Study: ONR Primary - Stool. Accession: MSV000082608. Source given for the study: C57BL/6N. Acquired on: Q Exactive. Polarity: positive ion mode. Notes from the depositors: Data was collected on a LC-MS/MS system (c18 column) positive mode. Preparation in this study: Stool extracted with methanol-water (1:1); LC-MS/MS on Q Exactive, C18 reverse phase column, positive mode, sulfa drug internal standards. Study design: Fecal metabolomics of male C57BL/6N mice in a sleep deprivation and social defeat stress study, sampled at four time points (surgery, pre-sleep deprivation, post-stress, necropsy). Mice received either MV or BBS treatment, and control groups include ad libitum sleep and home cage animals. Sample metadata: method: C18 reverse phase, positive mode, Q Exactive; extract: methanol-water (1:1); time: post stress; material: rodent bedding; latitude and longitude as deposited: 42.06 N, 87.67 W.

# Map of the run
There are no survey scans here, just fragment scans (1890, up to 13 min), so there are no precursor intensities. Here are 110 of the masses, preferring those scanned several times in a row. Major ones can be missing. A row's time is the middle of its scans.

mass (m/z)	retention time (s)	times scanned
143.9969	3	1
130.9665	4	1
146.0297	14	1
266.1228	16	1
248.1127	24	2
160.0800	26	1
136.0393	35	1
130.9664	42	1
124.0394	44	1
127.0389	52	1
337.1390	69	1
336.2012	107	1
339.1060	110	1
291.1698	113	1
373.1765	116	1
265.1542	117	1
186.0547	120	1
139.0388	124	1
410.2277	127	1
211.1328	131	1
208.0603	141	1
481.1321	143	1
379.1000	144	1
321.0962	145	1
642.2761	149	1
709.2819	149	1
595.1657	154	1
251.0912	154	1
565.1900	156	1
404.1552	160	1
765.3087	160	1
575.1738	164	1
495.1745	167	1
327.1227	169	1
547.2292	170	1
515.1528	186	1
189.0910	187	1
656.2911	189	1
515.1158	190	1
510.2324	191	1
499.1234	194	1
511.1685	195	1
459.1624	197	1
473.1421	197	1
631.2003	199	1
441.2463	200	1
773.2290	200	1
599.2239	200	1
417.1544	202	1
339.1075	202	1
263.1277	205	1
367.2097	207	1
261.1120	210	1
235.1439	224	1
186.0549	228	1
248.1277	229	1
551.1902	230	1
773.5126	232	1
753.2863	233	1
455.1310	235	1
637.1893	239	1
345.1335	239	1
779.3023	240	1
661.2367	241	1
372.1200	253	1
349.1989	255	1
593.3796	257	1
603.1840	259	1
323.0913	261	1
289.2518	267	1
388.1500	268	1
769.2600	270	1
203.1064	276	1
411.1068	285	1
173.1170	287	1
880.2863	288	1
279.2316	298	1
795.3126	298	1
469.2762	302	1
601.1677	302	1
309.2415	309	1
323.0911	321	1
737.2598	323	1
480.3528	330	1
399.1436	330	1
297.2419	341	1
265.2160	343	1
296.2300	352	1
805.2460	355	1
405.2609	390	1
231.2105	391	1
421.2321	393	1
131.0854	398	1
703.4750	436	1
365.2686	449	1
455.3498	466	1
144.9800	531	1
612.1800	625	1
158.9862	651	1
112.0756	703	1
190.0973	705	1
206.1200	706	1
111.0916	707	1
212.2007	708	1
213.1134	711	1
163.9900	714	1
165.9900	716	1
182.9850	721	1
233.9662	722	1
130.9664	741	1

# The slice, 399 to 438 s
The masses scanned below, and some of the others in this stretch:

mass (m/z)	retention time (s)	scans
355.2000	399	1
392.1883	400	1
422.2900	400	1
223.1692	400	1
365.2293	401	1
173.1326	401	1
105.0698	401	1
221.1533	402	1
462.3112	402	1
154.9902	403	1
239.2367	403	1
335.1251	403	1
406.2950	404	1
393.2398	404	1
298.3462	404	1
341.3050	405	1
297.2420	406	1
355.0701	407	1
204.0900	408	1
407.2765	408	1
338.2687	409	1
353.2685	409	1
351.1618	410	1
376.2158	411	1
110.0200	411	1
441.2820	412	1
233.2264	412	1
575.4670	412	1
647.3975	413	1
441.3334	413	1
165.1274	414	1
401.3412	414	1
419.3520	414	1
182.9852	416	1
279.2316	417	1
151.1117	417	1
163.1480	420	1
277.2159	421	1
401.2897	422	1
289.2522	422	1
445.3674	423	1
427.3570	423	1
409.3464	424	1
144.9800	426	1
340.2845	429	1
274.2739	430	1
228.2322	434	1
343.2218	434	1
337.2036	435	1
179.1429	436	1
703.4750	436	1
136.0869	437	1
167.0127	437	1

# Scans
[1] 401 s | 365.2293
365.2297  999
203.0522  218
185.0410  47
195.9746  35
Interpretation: Ion formula probably C19H34NaO5+. This ion alone may not settle the call.

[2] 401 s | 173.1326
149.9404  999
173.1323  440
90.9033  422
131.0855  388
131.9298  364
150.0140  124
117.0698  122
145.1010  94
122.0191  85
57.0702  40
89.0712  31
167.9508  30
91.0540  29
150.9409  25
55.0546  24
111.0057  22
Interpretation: Composition C13H17+; not identified further. This scan alone may not settle the call. Much of the strong signal is not assigned to this ion.

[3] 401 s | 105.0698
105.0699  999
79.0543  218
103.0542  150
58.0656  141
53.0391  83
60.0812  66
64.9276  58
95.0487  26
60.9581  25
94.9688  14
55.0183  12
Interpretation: Composition C8H9+; not identified further.

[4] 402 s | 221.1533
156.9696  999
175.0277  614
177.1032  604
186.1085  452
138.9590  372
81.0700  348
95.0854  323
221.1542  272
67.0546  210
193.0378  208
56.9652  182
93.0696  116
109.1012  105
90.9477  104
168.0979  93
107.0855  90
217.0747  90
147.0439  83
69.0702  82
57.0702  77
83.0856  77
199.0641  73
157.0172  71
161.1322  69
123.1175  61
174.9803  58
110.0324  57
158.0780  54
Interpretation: Composition C14H21O2+; not identified further. This scan alone may not settle the call. Much of the strong signal is not assigned to this ion.

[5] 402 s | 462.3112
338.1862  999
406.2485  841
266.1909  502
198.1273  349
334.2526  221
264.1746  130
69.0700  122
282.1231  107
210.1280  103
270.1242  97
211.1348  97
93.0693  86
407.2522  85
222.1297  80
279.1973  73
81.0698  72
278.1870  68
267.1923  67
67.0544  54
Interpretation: C29H39N3O2, [M+H]+: echinulin or an isomer (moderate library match). c1c(CC=C(C)C)cc2c(CC3NC(=O)C(C)NC3=O)c(C(C)(C)C=C)[nH]c2c1CC=C(C)C.
Peaks: 406.2485 C25H32N3O2+ loss of C4H8; 338.1862 C20H24N3O2+ loss of C9H16; 334.2526 C24H32N+ loss of C5H8N2O2; 282.1231 C16H16N3O2+ loss of C13H24; 278.1870 C15H24N3O2+ loss of C14H16; 270.1242 C15H16N3O2+ loss of C14H24; 266.1909 C19H24N+ loss of C10H16N2O2; 264.1746 C19H22N+ loss of C10H18N2O2; 210.1280 C15H16N+; 198.1273 C14H16N+

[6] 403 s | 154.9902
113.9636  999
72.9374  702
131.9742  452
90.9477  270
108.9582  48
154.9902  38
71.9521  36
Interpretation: Reads as inorganic or metal-containing ion.

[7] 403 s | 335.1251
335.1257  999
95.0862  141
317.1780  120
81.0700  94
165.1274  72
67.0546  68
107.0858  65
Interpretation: Composition C19H20NaO4+; not identified further. This ion alone may not settle the call.
Peaks: 335.1257 precursor; 165.1274 C11H17O+ loss of C8H3NaO3; 107.0858 C8H11+; 95.0862 C7H11+; 81.0700 C6H9+; 67.0546 C5H7+

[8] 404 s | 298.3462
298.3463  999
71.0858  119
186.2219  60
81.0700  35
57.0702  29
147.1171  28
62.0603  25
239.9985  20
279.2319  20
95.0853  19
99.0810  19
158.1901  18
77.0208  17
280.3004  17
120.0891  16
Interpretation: Composition C20H44N+; not identified further.
Peaks: 298.3463 precursor; 186.2219 C12H28N+ loss of C8H16; 158.1901 C10H24N+ loss of C10H20; 71.0858 C5H11+; 57.0702 C4H9+

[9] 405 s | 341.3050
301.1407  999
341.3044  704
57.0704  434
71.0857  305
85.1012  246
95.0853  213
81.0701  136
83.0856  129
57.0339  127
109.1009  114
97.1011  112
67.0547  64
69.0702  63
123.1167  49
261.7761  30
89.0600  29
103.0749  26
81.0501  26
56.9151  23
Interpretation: Ion formula probably C21H41O3+. Possibly formed in the source.
Peaks: 341.3044 precursor; 123.1167 C9H15+; 109.1009 C8H13+; 97.1011 C7H13+; 95.0853 C7H11+; 85.1012 C6H13+; 83.0856 C6H11+; 81.0701 C6H9+; 71.0857 C5H11+; 69.0702 C5H9+; 67.0547 C5H7+; 57.0704 C4H9+; 57.0339 C3H5O+

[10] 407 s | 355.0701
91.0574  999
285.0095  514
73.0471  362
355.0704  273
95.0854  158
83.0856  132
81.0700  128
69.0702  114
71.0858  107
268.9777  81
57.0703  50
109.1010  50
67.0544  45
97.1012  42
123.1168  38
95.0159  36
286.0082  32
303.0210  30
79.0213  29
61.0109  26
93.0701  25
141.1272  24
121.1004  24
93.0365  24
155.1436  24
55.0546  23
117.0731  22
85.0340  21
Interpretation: Reads as siloxane background ion.

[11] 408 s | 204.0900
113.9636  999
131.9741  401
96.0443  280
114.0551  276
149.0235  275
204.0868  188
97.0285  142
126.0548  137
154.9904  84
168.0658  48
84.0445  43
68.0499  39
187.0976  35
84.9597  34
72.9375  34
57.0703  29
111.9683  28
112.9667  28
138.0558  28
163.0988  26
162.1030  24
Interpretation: By mass alone: 96.0443 C5H6NO+.

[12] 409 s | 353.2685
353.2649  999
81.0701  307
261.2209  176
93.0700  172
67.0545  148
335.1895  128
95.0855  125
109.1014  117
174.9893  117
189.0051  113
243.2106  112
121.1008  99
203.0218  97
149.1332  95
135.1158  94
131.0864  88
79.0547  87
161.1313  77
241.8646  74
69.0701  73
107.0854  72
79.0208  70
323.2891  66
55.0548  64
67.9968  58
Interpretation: Tentative: MG 18:3 (C21H36O4, [M+H]+). The chain is known only by its carbons and double bonds.
Peaks: 353.2649 precursor; 261.2209 C18H29O+ loss of C3H8O3; 243.2106 C18H27+; 149.1332 C11H17+; 135.1158 C10H15+; 131.0864 C10H11+; 121.1008 C9H13+; 109.1014 C8H13+; 107.0854 C8H11+; 95.0855 C7H11+; 93.0700 C7H9+; 81.0701 C6H9+; 79.0547 C6H7+; 69.0701 C5H9+; 67.0545 C5H7+; 55.0548 C4H7+

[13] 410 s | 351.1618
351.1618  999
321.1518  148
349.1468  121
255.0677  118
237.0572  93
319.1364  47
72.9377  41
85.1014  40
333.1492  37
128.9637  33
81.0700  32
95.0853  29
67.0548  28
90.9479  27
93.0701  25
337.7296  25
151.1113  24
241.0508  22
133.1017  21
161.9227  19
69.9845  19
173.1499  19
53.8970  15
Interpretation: Ion formula probably C19H27O4S+. This scan alone may not settle the call.
Ranked candidates for C19H26O4S [M+H]+: Propargite, C#CCOS(=O)OC1CCCCC1Oc1ccc(C(C)(C)C)cc1 (32%); something else (68%)
Peaks: 351.1618 precursor; 321.1518 C18H25O3S+ loss of CH2O; 319.1364 C18H23O3S+ loss of CH4O; 255.0677 C12H15O4S+ loss of C7H12; 237.0572 C12H13O3S+ loss of C7H14O; 151.1113 C10H15O+; 133.1017 C10H13+; 128.9637 C4HO3S+; 95.0853 C7H11+; 93.0701 C7H9+; 85.1014 C6H13+; 81.0700 C6H9+; 67.0548 C5H7+

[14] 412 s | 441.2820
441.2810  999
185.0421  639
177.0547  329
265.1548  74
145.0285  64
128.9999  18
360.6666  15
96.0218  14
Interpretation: Ion formula probably C22H42NaO7+. This ion alone may not settle the call.
Peaks: 441.2810 precursor; 185.0421 C6H10NaO5+; 177.0547 C10H9O3+; 145.0285 C9H5O2+

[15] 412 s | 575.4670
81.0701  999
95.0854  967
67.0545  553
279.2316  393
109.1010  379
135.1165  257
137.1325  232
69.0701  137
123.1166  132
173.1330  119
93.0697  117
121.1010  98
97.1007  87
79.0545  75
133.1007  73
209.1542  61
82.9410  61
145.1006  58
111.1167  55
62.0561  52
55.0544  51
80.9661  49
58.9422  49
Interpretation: Ion formula probably C36H63O5+.
Peaks: 279.2316 C18H31O2+; 209.1542 C13H21O2+; 173.1330 C13H17+; 145.1006 C11H13+; 137.1325 C10H17+; 135.1165 C10H15+; 133.1007 C10H13+; 123.1166 C9H15+; 121.1010 C9H13+; 111.1167 C8H15+; 109.1010 C8H13+; 97.1007 C7H13+; 95.0854 C7H11+; 93.0697 C7H9+; 81.0701 C6H9+; 79.0545 C6H7+; 69.0701 C5H9+; 67.0545 C5H7+; 55.0544 C4H7+

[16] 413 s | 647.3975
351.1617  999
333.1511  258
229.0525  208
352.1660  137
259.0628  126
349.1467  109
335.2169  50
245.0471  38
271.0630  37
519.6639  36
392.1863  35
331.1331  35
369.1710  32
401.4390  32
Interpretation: Not annotated.

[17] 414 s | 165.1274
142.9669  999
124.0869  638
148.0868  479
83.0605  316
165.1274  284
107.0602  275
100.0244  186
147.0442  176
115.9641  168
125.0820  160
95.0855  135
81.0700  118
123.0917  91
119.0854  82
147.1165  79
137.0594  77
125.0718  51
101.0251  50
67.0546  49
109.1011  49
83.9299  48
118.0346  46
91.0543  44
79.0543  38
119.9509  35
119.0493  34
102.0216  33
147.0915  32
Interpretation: Ion formula probably C11H17O+.

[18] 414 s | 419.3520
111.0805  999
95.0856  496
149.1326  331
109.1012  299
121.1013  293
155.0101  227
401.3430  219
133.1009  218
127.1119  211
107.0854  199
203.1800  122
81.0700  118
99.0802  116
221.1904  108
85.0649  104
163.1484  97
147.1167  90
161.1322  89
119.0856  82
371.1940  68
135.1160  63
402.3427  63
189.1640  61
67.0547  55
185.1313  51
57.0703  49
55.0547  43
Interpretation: Composition C27H47O3+; not identified further.
Peaks: 221.1904 C15H25O+ loss of C12H22O2; 203.1800 C15H23+; 189.1640 C14H21+; 163.1484 C12H19+; 161.1322 C12H17+; 149.1326 C11H17+; 147.1167 C11H15+; 135.1160 C10H15+; 133.1009 C10H13+; 127.1119 C8H15O+; 121.1013 C9H13+; 119.0856 C9H11+; 111.0805 C7H11O+; 109.1012 C8H13+; 107.0854 C8H11+; 99.0802 C6H11O+; 95.0856 C7H11+; 85.0649 C5H9O+; 81.0700 C6H9+; 67.0547 C5H7+; 57.0703 C4H9+; 55.0547 C4H7+

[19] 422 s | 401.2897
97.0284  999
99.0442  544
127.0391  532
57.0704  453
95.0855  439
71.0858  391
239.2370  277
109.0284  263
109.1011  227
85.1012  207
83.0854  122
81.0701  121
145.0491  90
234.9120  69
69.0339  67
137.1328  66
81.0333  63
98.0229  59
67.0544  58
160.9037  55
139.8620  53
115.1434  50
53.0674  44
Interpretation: Composition C22H41O6+; not identified further.
Peaks: 239.2370 C16H31O+ loss of C6H10O5; 145.0491 C6H9O4+; 137.1328 C10H17+; 127.0391 C6H7O3+; 109.1011 C8H13+; 109.0284 C6H5O2+; 99.0442 C5H7O2+; 97.0284 C5H5O2+; 95.0855 C7H11+; 85.1012 C6H13+; 83.0854 C6H11+; 81.0701 C6H9+; 81.0333 C5H5O+; 71.0858 C5H11+; 69.0339 C4H5O+; 67.0544 C5H7+; 57.0704 C4H9+

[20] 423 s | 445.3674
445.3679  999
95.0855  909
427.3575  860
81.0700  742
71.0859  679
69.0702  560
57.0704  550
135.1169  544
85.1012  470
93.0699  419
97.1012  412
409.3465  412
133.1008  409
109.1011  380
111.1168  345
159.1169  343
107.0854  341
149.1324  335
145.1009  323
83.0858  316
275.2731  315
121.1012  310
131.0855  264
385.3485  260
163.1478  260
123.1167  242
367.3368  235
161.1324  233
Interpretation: Ion C29H49O3+, likely [M+H]+ of C29H48O3; structure open.
Peaks: 445.3679 precursor; 427.3575 C29H47O2+ loss of H2O; 409.3465 C29H45O+ loss of 2 H2O; 367.3368 C27H43+ loss of C2H6O3; 275.2731 C20H35+ loss of C9H14O3; 163.1478 C12H19+; 161.1324 C12H17+; 159.1169 C12H15+; 149.1324 C11H17+; 145.1009 C11H13+; 135.1169 C10H15+; 133.1008 C10H13+; 131.0855 C10H11+; 123.1167 C9H15+; 121.1012 C9H13+; 111.1168 C8H15+; 109.1011 C8H13+; 107.0854 C8H11+; 97.1012 C7H13+; 95.0855 C7H11+; 93.0699 C7H9+; 85.1012 C6H13+; 83.0858 C6H11+; 81.0700 C6H9+; 71.0859 C5H11+; 69.0702 C5H9+; 57.0704 C4H9+

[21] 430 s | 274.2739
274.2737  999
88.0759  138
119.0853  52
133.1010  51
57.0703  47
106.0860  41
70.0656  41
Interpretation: Composition C16H36NO2+; not identified further.
Peaks: 274.2737 precursor; 106.0860 C4H12NO2+ loss of C12H24; 88.0759 C4H10NO+ loss of C12H26O; 70.0656 C4H8N+; 57.0703 C4H9+

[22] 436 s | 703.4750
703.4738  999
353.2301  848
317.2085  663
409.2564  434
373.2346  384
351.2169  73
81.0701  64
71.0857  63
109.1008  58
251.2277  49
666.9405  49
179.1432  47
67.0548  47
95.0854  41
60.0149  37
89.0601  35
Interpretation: Ranked ion formulas (unconfirmed): C39H68NaO9+, score 0.59. If right, neutral C39H68O9, [M+Na]+. Assuming C39H68NaO9+: peaks explained: 409.2564 C21H38NaO6+, 373.2346 C21H34NaO4+, 353.2301 C18H34NaO5+, 351.2169 C20H31O5+, 317.2085 C18H30NaO3+, 179.1432 C12H19O+, 109.1008 C8H13+, 95.0854 C7H11+, 81.0701 C6H9+, 71.0857 C5H11+, 67.0548 C5H7+.

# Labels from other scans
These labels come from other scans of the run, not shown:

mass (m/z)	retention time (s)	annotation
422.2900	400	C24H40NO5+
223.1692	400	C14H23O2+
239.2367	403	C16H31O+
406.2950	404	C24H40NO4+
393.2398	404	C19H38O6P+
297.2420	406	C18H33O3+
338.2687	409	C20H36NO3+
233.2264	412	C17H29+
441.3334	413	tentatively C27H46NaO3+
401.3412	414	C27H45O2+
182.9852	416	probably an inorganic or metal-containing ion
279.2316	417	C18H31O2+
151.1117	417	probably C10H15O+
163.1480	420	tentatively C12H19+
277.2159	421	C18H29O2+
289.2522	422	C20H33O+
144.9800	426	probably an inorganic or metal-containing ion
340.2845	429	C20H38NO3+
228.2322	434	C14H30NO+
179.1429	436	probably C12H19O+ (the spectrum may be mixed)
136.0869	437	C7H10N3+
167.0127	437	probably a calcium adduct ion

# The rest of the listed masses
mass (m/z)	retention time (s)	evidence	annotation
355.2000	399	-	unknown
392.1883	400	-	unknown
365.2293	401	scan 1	tentatively C19H34NaO5+
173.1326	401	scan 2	probably C13H17+ (the spectrum may be mixed)
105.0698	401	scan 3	probably C8H9+
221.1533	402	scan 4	probably C14H21O2+ (the spectrum may be mixed)
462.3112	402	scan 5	tentatively echinulin or an isomer, C29H39N3O2 [M+H]+
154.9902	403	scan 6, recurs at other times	probably an inorganic or metal-containing ion (perhaps background, or a peak's tail)
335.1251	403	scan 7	probably C19H20NaO4+
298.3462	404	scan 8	C20H44N+
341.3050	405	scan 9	tentatively C21H41O3+
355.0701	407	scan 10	probably a siloxane background ion
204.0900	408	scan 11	unknown
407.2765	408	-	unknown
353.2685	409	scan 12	tentatively MG 18:3 or an isomer, C21H36O4 [M+H]+
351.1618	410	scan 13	tentatively C19H27O4S+
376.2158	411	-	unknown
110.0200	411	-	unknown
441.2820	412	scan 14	tentatively C22H42NaO7+
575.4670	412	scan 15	tentatively C36H63O5+
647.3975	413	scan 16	unknown
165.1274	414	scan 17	tentatively C11H17O+
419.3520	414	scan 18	C27H47O3+
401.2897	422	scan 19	C22H41O6+
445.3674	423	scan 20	probably C29H48O3 [M+H]+
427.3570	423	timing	probably [M+H-H2O]+ of the molecule that gives 445.3674 (C29H48O3)
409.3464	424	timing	probably [M+H-2H2O]+ of the molecule that gives 445.3674 (C29H48O3)
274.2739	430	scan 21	C16H36NO2+
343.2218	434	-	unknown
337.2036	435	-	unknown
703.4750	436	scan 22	unknown

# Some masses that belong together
- At 423 s, 3 masses probably come from one molecule, C29H48O3: 445.3674 [M+H]+, 427.3570 [M+H-H2O]+ and 409.3464 [M+H-2H2O]+.